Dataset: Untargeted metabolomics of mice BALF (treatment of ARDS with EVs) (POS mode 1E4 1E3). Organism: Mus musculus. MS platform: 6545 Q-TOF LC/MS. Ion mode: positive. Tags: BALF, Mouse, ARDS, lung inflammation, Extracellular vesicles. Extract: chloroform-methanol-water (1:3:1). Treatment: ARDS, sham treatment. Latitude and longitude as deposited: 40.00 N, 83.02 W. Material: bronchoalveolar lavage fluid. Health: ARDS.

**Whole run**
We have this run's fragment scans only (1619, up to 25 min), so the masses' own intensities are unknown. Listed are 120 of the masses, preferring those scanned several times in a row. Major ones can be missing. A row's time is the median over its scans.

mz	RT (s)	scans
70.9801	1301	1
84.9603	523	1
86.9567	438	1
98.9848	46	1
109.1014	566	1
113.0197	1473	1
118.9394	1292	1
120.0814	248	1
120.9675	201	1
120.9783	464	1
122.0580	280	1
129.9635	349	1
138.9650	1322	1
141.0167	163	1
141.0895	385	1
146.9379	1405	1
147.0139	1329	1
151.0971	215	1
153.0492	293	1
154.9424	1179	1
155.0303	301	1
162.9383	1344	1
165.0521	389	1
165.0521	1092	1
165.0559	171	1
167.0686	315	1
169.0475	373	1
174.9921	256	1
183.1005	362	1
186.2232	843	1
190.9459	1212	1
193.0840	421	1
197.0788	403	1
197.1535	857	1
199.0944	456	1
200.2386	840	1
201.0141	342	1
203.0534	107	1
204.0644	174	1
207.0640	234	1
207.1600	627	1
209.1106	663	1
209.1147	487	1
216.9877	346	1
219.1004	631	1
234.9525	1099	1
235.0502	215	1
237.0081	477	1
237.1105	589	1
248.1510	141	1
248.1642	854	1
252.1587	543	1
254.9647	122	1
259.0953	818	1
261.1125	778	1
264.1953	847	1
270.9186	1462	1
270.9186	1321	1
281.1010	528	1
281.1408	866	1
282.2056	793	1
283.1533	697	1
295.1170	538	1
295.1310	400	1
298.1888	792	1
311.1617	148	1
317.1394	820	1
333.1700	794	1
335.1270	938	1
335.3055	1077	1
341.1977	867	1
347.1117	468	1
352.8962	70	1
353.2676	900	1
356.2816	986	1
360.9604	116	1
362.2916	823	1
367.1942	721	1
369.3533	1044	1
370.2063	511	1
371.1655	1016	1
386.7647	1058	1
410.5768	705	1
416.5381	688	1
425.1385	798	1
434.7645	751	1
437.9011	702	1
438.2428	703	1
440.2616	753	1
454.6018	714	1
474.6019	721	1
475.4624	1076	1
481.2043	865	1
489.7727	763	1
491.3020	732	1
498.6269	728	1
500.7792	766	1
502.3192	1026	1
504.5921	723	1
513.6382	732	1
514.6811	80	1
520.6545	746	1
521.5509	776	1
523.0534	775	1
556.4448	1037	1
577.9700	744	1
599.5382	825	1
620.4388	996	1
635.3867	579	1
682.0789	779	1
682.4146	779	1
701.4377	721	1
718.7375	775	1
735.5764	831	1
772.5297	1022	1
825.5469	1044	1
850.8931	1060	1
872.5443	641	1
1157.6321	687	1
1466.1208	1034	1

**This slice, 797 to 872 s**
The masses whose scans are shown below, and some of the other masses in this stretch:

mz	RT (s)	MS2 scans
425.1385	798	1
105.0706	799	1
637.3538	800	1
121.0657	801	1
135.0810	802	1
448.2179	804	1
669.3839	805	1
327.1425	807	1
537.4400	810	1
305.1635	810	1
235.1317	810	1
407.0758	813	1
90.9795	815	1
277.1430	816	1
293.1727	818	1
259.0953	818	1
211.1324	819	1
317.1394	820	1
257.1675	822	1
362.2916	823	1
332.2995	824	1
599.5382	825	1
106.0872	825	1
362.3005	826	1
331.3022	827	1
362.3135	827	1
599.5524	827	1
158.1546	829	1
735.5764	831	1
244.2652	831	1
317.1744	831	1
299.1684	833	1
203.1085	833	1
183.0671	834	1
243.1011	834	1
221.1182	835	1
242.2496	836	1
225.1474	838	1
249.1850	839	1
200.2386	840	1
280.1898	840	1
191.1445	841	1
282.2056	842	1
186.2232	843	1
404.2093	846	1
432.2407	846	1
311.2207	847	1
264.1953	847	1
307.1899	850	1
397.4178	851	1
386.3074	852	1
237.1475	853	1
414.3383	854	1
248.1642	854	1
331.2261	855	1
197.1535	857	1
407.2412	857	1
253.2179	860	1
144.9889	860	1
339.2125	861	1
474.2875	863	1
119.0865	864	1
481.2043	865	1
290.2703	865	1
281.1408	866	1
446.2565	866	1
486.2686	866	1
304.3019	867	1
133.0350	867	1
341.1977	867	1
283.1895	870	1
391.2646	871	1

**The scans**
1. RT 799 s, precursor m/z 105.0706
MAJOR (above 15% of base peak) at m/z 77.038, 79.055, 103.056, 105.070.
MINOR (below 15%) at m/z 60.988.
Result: The ion is C8H9+. Possibly formed in the source.
Assigned peaks:
  77.038 C6H5+ (C2H4 lost)
  79.055 C6H7+ (C2H2 lost)
  105.070 C8H9+ (precursor)

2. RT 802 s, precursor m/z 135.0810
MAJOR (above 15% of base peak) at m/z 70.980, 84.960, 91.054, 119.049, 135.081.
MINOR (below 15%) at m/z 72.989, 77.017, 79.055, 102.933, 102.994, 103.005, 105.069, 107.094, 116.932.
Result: Ion formula probably C9H11O+. This spectrum alone may not be enough to confirm it. Some main peaks are unassigned, so the spectrum may be mixed.

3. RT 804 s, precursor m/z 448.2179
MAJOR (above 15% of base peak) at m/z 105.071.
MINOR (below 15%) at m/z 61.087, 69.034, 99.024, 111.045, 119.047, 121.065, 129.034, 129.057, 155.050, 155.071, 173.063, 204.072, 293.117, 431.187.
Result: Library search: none. No formula scored well.

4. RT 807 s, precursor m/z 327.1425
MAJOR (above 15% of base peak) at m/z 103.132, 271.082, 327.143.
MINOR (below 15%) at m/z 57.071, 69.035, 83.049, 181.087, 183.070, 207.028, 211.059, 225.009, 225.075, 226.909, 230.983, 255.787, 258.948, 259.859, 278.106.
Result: Ion formula probably C14H24NaO7+. This ion alone may not settle the call.

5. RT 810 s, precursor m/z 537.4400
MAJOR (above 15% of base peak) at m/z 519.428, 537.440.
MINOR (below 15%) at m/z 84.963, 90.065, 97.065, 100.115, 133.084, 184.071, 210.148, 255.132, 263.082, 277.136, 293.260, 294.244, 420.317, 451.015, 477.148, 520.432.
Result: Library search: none. No formula scored well. Precursor loses H2O to 519.428.

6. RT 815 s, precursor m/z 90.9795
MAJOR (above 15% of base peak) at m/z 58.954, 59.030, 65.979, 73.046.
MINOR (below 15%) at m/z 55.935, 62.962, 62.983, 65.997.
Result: Reads as inorganic or metal-containing ion.

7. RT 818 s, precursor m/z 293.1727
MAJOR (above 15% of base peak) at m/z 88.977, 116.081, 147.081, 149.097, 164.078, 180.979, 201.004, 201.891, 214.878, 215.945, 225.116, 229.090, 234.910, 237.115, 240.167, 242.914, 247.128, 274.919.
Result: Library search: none. No formula scored well.

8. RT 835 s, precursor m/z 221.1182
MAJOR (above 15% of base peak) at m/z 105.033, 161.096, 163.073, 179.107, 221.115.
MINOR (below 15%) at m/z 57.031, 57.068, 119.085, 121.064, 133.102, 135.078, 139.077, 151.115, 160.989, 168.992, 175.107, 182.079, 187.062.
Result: The ion is C13H17O3+.
Assigned peaks:
  105.033 C7H5O+
  121.064 C8H9O+
  133.102 C10H13+ (C3H4O3 lost)
  161.096 C11H13O+ (C2H4O2 lost)
  179.107 C11H15O2+ (C2H2O lost)

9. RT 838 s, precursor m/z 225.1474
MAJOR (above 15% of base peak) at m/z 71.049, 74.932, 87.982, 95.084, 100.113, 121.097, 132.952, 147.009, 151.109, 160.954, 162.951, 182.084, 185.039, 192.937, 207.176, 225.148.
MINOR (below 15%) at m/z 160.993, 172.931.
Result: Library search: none. No formula scored well.

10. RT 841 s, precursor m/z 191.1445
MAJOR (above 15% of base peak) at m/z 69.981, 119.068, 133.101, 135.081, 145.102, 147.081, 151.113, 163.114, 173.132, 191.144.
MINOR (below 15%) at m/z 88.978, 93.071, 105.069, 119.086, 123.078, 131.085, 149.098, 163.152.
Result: The ion is C13H19O+.
Assigned peaks:
  93.071 C7H9+ (C6H10O lost)
  119.086 C9H11+ (C4H8O lost)
  133.101 C10H13+ (C3H6O lost)
  135.081 C9H11O+ (C4H8 lost)
  145.102 C11H13+ (C2H6O lost)
  147.081 C10H11O+ (C3H8 lost)
  149.098 C10H13O+ (C3H6 lost)
  173.132 C13H17+ (H2O lost)
  191.144 C13H19O+ (precursor)
Chance of each structure for C13H18O [M+H]+:
  Megastigmatrienone, C=CC=CC1C(C)=CC(=O)CC1(C)C: 0.07
  2-ethenyl-4,6,6-trimethylspiro[2.5]oct-4-en-8-one, C=CC1CC12C(=O)CC(C)(C)C=C2C: 0.04
  not listed: 0.89

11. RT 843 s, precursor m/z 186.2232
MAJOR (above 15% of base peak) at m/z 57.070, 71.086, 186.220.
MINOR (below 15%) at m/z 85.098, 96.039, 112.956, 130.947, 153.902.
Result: The ion is C12H28N+.
Assigned peaks:
  57.070 C4H9+
  71.086 C5H11+

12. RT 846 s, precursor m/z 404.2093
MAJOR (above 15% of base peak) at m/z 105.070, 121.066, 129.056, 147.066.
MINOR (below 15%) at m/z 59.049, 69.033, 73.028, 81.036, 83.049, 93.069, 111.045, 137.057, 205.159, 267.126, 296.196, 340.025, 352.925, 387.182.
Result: C22H30NO6+; most likely C22H26O6 as [M+NH4]+. No structure assigned.
Assigned peaks:
  59.049 C3H7O+
  69.033 C4H5O+
  73.028 C3H5O2+
  83.049 C5H7O+
  93.069 C7H9+
  105.070 C8H9+
  111.045 C6H7O2+
  121.066 C8H9O+
  147.066 C6H11O4+
  205.159 C14H21O+
  387.182 C22H27O6+ (NH3 lost)
Chance of each structure for C22H26O6 [M+NH4]+:
  Cc1ccc(C2OC3COC(c4ccc(C)cc4)OC3C(C(O)CO)O2)cc1: 0.28
  Cc1ccc(C2OCC(C(O)C(O)C3COC(c4ccc(C)cc4)O3)O2)cc1: 0.09
  Cc1ccccc1C1OC2COC(c3ccccc3C)OC2C(C(O)CO)O1: 0.04
  Cc1ccc(C2OCC(C3OC(c4ccc(C)cc4)OC3C(O)CO)O2)cc1: 0.03
  not listed: 0.56

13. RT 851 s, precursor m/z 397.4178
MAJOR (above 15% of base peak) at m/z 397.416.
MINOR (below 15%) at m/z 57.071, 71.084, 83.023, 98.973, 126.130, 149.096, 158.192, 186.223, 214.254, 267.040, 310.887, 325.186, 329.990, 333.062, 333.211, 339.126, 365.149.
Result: The ion is C25H53N2O+. A better scan would help confirm this.

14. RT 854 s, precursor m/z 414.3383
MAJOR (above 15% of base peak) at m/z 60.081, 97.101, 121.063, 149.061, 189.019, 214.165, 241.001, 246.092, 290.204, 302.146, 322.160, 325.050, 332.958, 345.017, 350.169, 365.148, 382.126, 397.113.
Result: Ion formula probably C27H44NO2+. Some main peaks are unassigned, so the spectrum may be mixed.

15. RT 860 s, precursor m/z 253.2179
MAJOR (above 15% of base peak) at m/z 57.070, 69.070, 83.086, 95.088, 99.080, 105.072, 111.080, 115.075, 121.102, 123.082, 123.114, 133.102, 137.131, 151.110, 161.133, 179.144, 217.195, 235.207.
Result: The ion is C16H29O2+.
Assigned peaks:
  57.070 C4H9+
  69.070 C5H9+
  83.086 C6H11+
  99.080 C6H11O+
  111.080 C7H11O+
  115.075 C6H11O2+
  121.102 C9H13+
  123.082 C8H11O+
  133.102 C10H13+
  179.144 C12H19O+ (C4H10O lost)
  217.195 C16H25+ (2 H2O lost)
  235.207 C16H27O+ (H2O lost)

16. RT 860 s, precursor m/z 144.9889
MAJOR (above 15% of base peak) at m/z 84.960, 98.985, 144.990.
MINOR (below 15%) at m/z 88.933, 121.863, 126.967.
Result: Reads as inorganic or metal-containing ion.

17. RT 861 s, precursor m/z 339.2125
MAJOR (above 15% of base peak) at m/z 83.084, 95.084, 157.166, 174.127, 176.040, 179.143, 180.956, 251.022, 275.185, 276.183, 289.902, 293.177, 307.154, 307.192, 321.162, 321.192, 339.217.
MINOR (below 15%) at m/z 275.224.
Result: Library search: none. No formula scored well.

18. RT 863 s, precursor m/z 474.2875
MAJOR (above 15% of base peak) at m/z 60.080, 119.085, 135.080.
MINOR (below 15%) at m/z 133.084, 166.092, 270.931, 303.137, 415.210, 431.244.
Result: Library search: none. No formula scored well.

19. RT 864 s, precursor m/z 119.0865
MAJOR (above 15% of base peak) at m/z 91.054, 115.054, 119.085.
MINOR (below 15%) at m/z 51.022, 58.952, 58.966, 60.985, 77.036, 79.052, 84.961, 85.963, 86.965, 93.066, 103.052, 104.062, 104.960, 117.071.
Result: The ion is C9H11+.

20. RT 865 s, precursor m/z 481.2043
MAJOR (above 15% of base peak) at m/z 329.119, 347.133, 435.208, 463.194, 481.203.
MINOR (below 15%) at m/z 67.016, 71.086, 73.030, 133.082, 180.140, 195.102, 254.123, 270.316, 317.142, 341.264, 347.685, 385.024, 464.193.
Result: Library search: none. No formula scored well. Precursor loses H2O to 463.194.

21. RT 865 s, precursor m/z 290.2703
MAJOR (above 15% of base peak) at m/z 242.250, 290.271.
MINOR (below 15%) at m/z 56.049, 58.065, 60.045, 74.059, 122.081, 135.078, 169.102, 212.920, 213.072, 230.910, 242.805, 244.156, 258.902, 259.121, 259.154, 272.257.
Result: Ion formula probably C16H36NO3+.

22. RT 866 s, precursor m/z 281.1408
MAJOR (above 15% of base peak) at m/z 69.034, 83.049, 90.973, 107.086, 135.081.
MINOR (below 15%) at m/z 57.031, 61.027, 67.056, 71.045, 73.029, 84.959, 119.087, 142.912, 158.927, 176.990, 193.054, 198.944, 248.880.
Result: Ion formula probably C15H21O5+. A better scan would help confirm this.
Assigned peaks:
  69.034 C4H5O+
  73.029 C3H5O2+
  83.049 C5H7O+
  107.086 C8H11+
  119.087 C9H11+
  135.081 C9H11O+
Chance of each structure for C15H22O6 [M+H-H2O]+:
  Cc1ccc(C2OC(CO)C(O)C(C(O)CO)O2)cc1C: 0.22
  Cc1ccc(C2OCC(O)C(C(O)C(O)CO)O2)cc1C: 0.07
  Cc1ccc(C2OCC(O)C(C(O)C(O)CO)O2)c(C)c1: 0.05
  not listed: 0.66

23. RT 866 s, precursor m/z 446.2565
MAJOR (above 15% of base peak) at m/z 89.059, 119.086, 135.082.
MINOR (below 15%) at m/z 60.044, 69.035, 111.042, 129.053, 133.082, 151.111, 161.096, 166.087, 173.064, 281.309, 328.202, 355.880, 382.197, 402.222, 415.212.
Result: C25H36NO6+; most likely C25H32O6 as [M+NH4]+. No structure assigned. A better scan would help confirm this.
Assigned peaks:
  69.035 C4H5O+
  119.086 C9H11+
  166.087 C9H12NO2+
  415.212 C24H31O6+ (CH5N lost)
Chance of each structure for C25H32O6 [M+NH4]+:
  Cc1ccc(C2OC(C(O)CO)C3OC(c4ccc(C)c(C)c4)OC(C)C3O2)cc1C: 0.12
  Cc1ccc(C2OC3COC(c4ccc(C(C)C)cc4)OC3C(C(O)CO)O2)cc1C: 0.08
  Cc1ccc(C2OCC3OC(c4ccc(C(C)C)cc4)OC(C(O)CO)C3O2)cc1C: 0.05
  not listed: 0.75

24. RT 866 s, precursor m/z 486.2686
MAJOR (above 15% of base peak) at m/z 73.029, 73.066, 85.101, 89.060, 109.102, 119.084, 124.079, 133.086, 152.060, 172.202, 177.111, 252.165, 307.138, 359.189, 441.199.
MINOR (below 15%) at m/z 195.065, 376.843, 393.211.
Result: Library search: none. No formula scored well.

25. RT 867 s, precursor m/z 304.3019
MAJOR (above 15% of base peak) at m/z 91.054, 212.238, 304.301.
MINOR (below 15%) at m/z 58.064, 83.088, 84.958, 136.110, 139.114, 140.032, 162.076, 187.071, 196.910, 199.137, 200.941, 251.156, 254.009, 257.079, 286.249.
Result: The ion is C21H38N+. Class: Benzene and substituted derivatives. A better scan would help confirm this.
Assigned peaks:
  58.064 C3H8N+
  91.054 C7H7+
  212.238 C14H30N+ (C7H8 lost)
  304.301 C21H38N+ (precursor)

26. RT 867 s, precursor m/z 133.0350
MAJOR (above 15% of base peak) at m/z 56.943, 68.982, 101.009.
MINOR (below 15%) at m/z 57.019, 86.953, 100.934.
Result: Likely magnesium adduct ion: MgC3H9O4+.

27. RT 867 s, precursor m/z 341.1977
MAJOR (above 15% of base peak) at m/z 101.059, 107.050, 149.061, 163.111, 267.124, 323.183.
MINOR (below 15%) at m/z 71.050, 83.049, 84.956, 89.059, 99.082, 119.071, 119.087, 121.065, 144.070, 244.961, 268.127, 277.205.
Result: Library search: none. No formula scored well.

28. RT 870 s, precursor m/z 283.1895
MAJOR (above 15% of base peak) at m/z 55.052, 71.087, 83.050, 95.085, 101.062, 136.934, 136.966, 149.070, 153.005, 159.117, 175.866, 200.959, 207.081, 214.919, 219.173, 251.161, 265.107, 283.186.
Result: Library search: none. No formula scored well. Precursor loses CH2O2 + H2O to 219.173.

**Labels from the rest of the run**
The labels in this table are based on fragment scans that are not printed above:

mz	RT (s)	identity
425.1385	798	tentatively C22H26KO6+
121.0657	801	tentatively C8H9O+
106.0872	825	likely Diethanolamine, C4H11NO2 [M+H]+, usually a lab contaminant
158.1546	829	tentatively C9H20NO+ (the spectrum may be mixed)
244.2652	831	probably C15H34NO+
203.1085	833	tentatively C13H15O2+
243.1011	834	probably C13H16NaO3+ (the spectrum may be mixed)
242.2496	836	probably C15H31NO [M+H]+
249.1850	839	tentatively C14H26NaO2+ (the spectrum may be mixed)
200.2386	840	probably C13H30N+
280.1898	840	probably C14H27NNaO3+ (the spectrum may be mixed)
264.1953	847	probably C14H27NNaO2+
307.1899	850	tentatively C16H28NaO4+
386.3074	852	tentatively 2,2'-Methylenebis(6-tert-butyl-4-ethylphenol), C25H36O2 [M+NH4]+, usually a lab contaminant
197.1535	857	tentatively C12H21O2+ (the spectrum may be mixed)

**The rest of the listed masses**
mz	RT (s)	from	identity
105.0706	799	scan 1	C8H9+
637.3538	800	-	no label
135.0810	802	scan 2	tentatively C9H11O+ (the spectrum may be mixed)
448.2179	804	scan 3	no label
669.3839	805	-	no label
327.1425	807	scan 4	tentatively C14H24NaO7+
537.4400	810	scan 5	no label
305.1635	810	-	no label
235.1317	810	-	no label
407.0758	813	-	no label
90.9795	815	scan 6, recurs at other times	probably an inorganic or metal-containing ion (perhaps background, or a peak's tail)
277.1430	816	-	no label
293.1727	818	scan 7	no label
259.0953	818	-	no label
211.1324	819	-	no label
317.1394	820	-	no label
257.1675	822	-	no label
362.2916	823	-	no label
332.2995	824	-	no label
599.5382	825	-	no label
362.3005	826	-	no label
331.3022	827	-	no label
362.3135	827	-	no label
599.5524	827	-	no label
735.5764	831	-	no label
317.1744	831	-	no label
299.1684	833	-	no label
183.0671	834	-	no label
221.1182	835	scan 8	C13H17O3+
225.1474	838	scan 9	no label
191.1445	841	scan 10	C13H19O+
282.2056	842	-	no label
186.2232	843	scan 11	C12H28N+
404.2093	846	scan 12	probably C22H26O6 [M+NH4]+
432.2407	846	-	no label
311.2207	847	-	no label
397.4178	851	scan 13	probably C25H53N2O+
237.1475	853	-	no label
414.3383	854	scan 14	tentatively C27H44NO2+ (the spectrum may be mixed)
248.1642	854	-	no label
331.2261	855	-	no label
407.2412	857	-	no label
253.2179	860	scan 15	C16H29O2+
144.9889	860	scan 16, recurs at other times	probably an inorganic or metal-containing ion (perhaps background, or a peak's tail)
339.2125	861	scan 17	no label
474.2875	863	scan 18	no label
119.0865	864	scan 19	probably C9H11+
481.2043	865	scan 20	no label
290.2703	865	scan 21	tentatively C16H36NO3+
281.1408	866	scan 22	tentatively C15H21O5+
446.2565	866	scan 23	probably C25H32O6 [M+NH4]+
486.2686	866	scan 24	no label
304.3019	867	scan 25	probably C21H38N+
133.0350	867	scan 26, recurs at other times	probably a magnesium adduct ion (perhaps background, or a peak's tail)
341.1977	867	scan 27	no label
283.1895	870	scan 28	no label
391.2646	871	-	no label